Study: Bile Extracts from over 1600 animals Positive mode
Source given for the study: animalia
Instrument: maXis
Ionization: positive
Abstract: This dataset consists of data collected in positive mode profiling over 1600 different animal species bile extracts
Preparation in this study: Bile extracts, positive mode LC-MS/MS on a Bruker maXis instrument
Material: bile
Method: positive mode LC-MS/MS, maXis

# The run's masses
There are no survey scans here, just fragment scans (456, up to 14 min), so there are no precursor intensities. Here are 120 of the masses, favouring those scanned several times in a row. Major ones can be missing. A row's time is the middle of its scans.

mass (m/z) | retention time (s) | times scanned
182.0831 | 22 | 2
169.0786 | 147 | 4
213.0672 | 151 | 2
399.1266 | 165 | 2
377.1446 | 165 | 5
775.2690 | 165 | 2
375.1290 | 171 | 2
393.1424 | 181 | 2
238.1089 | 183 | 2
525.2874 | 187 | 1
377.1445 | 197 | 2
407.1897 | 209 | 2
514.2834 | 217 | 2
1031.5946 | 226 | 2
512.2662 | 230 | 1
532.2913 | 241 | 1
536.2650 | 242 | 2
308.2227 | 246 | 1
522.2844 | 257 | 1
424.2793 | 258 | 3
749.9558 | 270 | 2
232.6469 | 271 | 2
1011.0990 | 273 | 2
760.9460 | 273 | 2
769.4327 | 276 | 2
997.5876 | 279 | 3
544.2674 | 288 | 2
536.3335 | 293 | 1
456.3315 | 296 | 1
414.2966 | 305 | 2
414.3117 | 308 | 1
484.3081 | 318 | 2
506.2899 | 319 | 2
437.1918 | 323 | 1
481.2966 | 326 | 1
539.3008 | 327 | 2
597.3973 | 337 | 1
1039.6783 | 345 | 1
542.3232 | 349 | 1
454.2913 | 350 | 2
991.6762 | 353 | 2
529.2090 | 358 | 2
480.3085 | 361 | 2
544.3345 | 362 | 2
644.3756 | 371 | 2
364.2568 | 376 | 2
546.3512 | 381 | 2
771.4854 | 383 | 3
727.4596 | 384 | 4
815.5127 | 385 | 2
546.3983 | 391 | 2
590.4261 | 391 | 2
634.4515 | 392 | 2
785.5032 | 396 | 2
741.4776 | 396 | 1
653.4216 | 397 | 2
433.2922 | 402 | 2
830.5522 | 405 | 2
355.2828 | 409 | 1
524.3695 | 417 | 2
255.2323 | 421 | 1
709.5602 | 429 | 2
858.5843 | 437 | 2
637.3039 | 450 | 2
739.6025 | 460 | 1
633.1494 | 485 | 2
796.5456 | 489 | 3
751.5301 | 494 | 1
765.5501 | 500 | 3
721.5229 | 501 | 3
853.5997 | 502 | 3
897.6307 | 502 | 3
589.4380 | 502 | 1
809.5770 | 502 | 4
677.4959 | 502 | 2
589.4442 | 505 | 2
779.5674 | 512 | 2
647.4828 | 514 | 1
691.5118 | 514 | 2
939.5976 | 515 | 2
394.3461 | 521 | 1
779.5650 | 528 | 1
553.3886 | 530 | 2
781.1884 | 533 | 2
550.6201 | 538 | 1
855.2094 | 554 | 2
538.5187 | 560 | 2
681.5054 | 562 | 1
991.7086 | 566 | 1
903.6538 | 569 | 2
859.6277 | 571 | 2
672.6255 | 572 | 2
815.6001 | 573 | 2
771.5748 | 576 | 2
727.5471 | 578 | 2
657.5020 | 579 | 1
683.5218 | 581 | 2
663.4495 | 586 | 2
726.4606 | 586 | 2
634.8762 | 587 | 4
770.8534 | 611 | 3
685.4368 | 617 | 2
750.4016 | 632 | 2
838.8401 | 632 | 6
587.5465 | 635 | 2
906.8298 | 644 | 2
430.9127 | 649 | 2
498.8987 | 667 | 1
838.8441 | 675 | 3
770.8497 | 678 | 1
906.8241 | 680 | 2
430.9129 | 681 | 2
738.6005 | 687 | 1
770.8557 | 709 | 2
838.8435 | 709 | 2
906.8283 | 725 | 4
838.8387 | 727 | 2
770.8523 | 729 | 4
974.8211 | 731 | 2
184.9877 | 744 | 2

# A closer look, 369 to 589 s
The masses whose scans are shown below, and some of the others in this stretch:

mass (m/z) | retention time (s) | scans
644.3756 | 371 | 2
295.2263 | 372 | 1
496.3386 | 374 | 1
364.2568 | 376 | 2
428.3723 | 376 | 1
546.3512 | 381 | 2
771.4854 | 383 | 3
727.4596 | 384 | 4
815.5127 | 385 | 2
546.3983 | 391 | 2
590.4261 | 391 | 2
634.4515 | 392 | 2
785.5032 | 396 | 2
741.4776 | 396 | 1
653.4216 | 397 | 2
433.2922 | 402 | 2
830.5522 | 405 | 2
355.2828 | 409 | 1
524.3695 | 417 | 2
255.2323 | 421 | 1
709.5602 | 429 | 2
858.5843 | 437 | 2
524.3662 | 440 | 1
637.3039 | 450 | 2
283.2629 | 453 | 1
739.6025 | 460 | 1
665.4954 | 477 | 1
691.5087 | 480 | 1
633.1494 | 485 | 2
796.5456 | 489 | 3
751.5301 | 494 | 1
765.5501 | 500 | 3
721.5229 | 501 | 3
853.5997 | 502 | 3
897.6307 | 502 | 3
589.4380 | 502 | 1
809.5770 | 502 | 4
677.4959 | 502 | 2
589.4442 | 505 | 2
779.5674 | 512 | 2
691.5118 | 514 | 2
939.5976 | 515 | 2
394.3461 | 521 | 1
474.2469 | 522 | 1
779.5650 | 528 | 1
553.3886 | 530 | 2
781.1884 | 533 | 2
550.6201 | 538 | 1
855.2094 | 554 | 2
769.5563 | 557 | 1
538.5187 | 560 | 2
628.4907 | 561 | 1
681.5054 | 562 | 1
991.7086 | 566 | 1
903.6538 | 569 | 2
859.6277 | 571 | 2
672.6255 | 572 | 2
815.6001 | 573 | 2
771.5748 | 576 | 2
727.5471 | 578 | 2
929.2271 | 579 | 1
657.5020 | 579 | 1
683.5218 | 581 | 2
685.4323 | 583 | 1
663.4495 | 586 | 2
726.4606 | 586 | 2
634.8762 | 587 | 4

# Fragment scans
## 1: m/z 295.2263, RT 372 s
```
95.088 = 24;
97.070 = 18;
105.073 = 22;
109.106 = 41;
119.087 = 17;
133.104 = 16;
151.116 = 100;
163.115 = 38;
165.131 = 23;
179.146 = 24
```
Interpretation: Composition C18H31O3+; not identified further. Some main peaks are unassigned, so the spectrum may be mixed.

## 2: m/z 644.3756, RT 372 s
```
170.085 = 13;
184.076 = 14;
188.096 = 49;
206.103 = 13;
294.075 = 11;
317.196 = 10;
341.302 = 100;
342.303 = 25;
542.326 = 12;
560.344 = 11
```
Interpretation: C29H59NO12P+; most likely C29H58NO12P as [M+H]+. No structure assigned. (p = 0.87).
Assigned peaks: 542.326 C28H49NO7P+; 341.302 C21H41O3+; 317.196 C16H29O6+; 206.103 C8H16NO5+; 184.076 C12H10NO+
Candidates for C29H58NO12P [M+H]+, with the chance of each: CCCCCCCCCCCCCCCCCC(=O)OCC(O)COP(=O)(O)OCCNCC1(O)OCC(O)C(O)C1O (0.31); CCCCCCCCCCCCCCCCCC(=O)OC(CO)COP(=O)(O)OCCNCC1(O)OCC(O)C(O)C1O (0.17); other (0.52)

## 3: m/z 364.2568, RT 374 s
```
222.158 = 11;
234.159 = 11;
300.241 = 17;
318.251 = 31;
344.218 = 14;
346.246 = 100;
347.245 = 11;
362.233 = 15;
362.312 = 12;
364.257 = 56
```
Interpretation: Losses from the precursor: H2O to 346.246, CH2O2 to 318.251, CH2O2 + H2O to 300.241. Candidate ion formulas, none certain: C18H35N3NaO3+ 0.09. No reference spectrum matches.

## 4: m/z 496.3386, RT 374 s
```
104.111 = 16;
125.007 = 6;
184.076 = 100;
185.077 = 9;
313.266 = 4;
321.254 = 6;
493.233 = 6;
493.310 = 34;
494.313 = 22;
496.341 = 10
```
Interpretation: Composition C24H51NO7P+; not identified further. (p = 0.96). Class: Glycerophospholipids. This scan alone may not settle the call.
Assigned peaks: 496.341 precursor; 321.254 C17H38O3P+; 184.076 C12H10NO+

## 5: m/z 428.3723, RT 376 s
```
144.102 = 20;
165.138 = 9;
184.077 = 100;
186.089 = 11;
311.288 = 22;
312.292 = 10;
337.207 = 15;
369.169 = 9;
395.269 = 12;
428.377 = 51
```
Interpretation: Small ions: 165.138 C10H17N2+. Candidate ion formulas, none certain: C25H50NO4+ 0.34. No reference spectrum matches.

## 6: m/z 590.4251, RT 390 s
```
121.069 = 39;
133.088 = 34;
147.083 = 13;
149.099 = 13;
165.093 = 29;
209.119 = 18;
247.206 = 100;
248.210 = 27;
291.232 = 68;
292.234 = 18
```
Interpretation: Composition C31H60NO9+; not identified further. This scan alone may not settle the call. (p = 0.98).
Assigned peaks: 291.232 C19H31O2+; 247.206 C17H27O+

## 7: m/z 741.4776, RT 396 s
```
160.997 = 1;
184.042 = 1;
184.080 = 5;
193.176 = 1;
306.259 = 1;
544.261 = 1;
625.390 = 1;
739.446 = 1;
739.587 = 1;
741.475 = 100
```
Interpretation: Ion formula probably C38H70NaO12+. This ion alone may not settle the call.

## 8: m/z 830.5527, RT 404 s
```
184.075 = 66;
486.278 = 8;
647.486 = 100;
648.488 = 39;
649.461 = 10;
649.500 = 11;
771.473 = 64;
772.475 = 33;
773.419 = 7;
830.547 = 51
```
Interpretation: Probably PC 34:1;O3, C42H82NO11P, as [M+Na]+. (p = 0.79).
Assigned peaks: 830.547 precursor; 772.475 C38H72NNaO11P+ (C4H10 lost); 771.473 C39H73NaO11P+ (C3H9N lost); 649.461 C36H66NaO8+; 184.075 C12H10NO+

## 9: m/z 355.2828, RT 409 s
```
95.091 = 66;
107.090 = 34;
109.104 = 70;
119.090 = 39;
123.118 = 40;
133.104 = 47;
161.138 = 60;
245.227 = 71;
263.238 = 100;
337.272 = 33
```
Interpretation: C21H39O4+; most likely C21H38O4 as [M+H]+. No structure assigned. Some main peaks are unassigned, so the spectrum may be mixed.

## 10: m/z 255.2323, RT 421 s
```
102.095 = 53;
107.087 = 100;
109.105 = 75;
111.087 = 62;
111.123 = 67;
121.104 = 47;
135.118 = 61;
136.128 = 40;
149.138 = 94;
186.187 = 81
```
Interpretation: Ion formula probably C16H31O2+. Some main peaks are unassigned, so the spectrum may be mixed.

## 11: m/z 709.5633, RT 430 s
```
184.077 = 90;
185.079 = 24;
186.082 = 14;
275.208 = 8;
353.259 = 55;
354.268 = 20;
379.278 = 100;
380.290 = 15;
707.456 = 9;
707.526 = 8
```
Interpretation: Tentatively the lipid SM 36:3;O2 (C41H79N2O6P, [M+H-H2O]+). (p = 0.59).
Assigned peaks: 380.290 C19H43NO4P+

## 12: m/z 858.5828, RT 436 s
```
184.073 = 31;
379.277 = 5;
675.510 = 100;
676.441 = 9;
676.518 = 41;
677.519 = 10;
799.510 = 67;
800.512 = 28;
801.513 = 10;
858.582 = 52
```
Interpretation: C46H85NO11P+; most likely C46H84NO11P as [M+H]+. No structure assigned. This scan alone may not settle the call. (p = 0.71).
Assigned peaks: 858.582 precursor; 799.510 C43H76O11P+ (C3H9N lost); 675.510 C41H72O5P+; 184.073 C5H15NO4P+

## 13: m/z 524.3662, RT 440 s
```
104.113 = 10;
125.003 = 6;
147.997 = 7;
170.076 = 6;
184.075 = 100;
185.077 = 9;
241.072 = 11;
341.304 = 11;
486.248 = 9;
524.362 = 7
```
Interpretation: Ion formula probably C26H55NO7P+. This scan alone may not settle the call. (p = 0.90).
Assigned peaks: 341.304 C21H41O3+; 184.075 C12H10NO+

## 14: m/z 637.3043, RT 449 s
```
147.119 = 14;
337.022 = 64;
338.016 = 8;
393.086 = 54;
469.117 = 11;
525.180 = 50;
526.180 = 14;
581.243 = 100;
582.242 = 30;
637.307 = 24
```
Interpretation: Ion formula probably C33H51O8P2+. (p = 0.58).
Assigned peaks: 637.307 precursor; 581.243 C29H43O8P2+ (C4H8 lost); 525.180 C25H35O8P2+; 469.117 C21H27O8P2+; 393.086 C15H23O8P2+
Candidates for C33H50O8P2 [M+H]+, with the chance of each: CC(C)(C)c1ccc(OP2(=O)OCC3(CO2)COP(=O)(Oc2ccc(C(C)(C)C)cc2C(C)(C)C)OC3)c(C(C)(C)C)c1 (0.47); other (0.53)

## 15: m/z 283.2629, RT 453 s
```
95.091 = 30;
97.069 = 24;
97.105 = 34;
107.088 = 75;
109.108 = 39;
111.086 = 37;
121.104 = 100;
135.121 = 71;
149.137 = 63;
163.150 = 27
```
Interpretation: Ion formula probably C18H35O2+. This scan alone may not settle the call. Some main peaks are unassigned, so the spectrum may be mixed.

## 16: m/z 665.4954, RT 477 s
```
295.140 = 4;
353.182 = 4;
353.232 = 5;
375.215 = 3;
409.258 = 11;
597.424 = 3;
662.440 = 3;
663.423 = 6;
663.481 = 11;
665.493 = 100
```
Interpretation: Ion formula probably C37H70NaO8+. This scan alone may not settle the call.

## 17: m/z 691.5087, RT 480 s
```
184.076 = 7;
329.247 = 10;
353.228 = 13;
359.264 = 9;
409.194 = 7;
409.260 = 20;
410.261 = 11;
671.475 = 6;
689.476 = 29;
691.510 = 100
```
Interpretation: Ion formula probably C39H72NaO8+. This scan alone may not settle the call.

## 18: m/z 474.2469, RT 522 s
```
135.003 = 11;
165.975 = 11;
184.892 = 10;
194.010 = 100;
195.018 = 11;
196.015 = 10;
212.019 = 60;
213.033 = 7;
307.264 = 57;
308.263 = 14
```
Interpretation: C27H40NO2S2+; most likely C27H39NO2S2 as [M+H]+. No structure assigned. (p = 0.92).
Assigned peaks: 307.264 C20H35O2+; 212.019 C9H10NOS2+; 194.010 C9H8NS2+
Candidates for C27H39NO2S2 [M+H]+, with the chance of each: CCCCCC=CCC=CCCCCCCCC(=O)OCCSc1nc2ccccc2s1 (in silico) (0.22); other (0.78)

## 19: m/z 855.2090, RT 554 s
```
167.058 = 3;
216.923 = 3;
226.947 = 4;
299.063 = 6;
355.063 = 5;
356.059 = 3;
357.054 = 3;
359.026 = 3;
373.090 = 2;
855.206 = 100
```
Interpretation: Ion formula probably C42H40NaO18+. (p = 0.78).
Assigned peaks: 855.206 precursor; 359.026 C13H11O12+

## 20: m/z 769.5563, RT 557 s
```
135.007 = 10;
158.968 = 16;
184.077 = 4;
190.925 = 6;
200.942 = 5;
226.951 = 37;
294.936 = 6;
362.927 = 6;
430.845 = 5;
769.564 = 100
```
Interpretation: Ion formula probably C43H79NO8P+. The selected precursor is its M+1 isotope peak.

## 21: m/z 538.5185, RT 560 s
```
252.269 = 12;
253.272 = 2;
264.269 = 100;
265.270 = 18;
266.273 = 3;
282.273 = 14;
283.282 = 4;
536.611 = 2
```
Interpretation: Probably Cer 34:1;O2, C34H67NO3, as [M+H]+. (p = 0.79).
Assigned peaks: 264.269 C18H34N+; 252.269 C17H34N+

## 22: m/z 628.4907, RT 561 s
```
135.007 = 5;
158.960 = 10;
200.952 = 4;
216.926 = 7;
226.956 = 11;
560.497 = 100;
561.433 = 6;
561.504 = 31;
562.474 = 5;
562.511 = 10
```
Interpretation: Ion formula probably C37H67NNaO5+. This ion alone may not settle the call. (p = 0.56)

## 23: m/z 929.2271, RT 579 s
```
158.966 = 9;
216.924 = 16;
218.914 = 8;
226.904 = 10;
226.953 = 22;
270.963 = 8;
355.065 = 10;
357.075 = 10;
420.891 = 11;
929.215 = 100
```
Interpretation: Likely siloxane background ion. This scan alone may not settle the call. (p = 0.93)

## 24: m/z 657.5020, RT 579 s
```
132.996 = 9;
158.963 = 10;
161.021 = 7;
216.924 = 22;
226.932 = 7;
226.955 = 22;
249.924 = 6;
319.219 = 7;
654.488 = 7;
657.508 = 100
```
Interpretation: Ion formula probably C39H70NaO6+. This scan alone may not settle the call.

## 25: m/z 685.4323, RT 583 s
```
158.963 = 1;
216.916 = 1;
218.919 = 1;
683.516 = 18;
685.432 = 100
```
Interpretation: Ion formula probably C42H63NaO4P+. This ion alone may not settle the call.

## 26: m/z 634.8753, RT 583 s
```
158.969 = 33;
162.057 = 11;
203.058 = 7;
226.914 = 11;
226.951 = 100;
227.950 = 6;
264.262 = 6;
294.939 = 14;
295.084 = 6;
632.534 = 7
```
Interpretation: Likely salt cluster ion. (p = 0.80)

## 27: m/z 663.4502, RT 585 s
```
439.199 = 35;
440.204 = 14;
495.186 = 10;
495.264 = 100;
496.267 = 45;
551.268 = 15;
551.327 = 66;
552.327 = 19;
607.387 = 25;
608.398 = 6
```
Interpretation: [M+H]+ of C42H63O4P, probably Tris(2,4-di-tert-butylphenyl)phosphate, CC(C)(C)c1ccc(OP(=O)(Oc2ccc(C(C)(C)C)cc2C(C)(C)C)Oc2ccc(C(C)(C)C)cc2C(C)(C)C)c(C(C)(C)C)c1. (p = 0.81).
Assigned peaks: 607.387 C38H56O4P+ (C4H8 lost); 551.327 C34H48O4P+; 495.264 C30H40O4P+
Candidates for C42H63O4P [M+H]+, with the chance of each: Tris(2,4-di-tert-butylphenyl)phosphate, CC(C)(C)c1ccc(OP(=O)(Oc2ccc(C(C)(C)C)cc2C(C)(C)C)Oc2ccc(C(C)(C)C)cc2C(C)(C)C)c(C(C)(C)C)c1 (0.81); other (0.19)

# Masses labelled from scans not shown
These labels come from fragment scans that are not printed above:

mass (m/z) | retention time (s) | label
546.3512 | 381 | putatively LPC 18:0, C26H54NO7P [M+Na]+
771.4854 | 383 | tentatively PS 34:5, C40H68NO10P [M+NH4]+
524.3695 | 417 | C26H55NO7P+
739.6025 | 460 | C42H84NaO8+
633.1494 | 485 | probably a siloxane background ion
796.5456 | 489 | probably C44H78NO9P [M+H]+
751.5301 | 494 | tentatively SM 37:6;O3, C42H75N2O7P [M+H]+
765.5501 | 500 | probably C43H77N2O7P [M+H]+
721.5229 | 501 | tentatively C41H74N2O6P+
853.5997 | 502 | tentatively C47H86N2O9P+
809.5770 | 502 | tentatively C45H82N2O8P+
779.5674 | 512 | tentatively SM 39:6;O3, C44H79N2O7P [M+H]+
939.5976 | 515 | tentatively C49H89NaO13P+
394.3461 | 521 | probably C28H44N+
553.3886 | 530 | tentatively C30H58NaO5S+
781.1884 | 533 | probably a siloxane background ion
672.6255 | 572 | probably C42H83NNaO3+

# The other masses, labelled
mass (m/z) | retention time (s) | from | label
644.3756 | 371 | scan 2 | probably C29H58NO12P [M+H]+
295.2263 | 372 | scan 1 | probably C18H31O3+ (the spectrum may be mixed)
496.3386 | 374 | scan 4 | probably C24H51NO7P+
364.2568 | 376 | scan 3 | unknown
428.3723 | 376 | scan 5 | unknown
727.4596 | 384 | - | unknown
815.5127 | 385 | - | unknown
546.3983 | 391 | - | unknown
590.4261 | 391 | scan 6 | probably C31H60NO9+
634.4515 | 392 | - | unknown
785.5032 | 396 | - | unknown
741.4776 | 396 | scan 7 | tentatively C38H70NaO12+
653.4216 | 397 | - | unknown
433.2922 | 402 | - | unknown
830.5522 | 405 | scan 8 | likely PC 34:1;O3, C42H82NO11P [M+Na]+
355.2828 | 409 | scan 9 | probably C21H38O4 [M+H]+ (the spectrum may be mixed)
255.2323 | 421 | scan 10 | tentatively C16H31O2+ (the spectrum may be mixed)
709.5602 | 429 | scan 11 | tentatively SM 36:3;O2, C41H79N2O6P [M+H-H2O]+
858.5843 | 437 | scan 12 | probably C46H84NO11P [M+H]+
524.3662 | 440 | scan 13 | tentatively C26H55NO7P+
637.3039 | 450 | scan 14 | tentatively C33H51O8P2+
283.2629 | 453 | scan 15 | tentatively C18H35O2+ (the spectrum may be mixed)
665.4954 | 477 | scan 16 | tentatively C37H70NaO8+
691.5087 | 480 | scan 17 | tentatively C39H72NaO8+
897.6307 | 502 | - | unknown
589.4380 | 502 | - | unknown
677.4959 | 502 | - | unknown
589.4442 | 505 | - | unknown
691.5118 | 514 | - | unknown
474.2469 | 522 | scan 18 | probably C27H39NO2S2 [M+H]+
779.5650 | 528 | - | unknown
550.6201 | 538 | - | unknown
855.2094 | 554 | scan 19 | tentatively C42H40NaO18+
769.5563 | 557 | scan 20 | perhaps an isotope peak of C43H79NO8P+
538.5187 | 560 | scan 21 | likely Cer 34:1;O2, C34H67NO3 [M+H]+
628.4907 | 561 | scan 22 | tentatively C37H67NNaO5+
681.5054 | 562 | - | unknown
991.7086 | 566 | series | likely a PEG-type polymer or detergent, in a series with steps of C2H4O
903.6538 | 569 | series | likely a PEG-type polymer or detergent, in a series with steps of C2H4O
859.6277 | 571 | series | likely a PEG-type polymer or detergent, in a series with steps of C2H4O
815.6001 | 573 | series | likely a PEG-type polymer or detergent, in a series with steps of C2H4O
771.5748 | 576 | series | likely a PEG-type polymer or detergent, in a series with steps of C2H4O
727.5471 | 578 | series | likely a PEG-type polymer or detergent, in a series with steps of C2H4O
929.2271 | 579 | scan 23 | probably a siloxane background ion
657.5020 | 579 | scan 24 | tentatively C39H70NaO6+
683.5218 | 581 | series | likely a PEG-type polymer or detergent, in a series with steps of C2H4O
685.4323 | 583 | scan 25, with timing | probably [M+Na]+ of the molecule that gives 663.4495 (likely Tris(2,4-di-tert-butylphenyl)phosphate), usually a lab contaminant
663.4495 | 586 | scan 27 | likely Tris(2,4-di-tert-butylphenyl)phosphate, C42H63O4P [M+H]+, usually a lab contaminant
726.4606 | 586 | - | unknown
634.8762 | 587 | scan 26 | probably a salt cluster ion

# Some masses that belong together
- At 586 s, 2 masses probably come from one molecule, likely Tris(2,4-di-tert-butylphenyl)phosphate (C42H63O4P), usually a lab contaminant: 663.4495 [M+H]+ and 685.4323 [M+Na]+.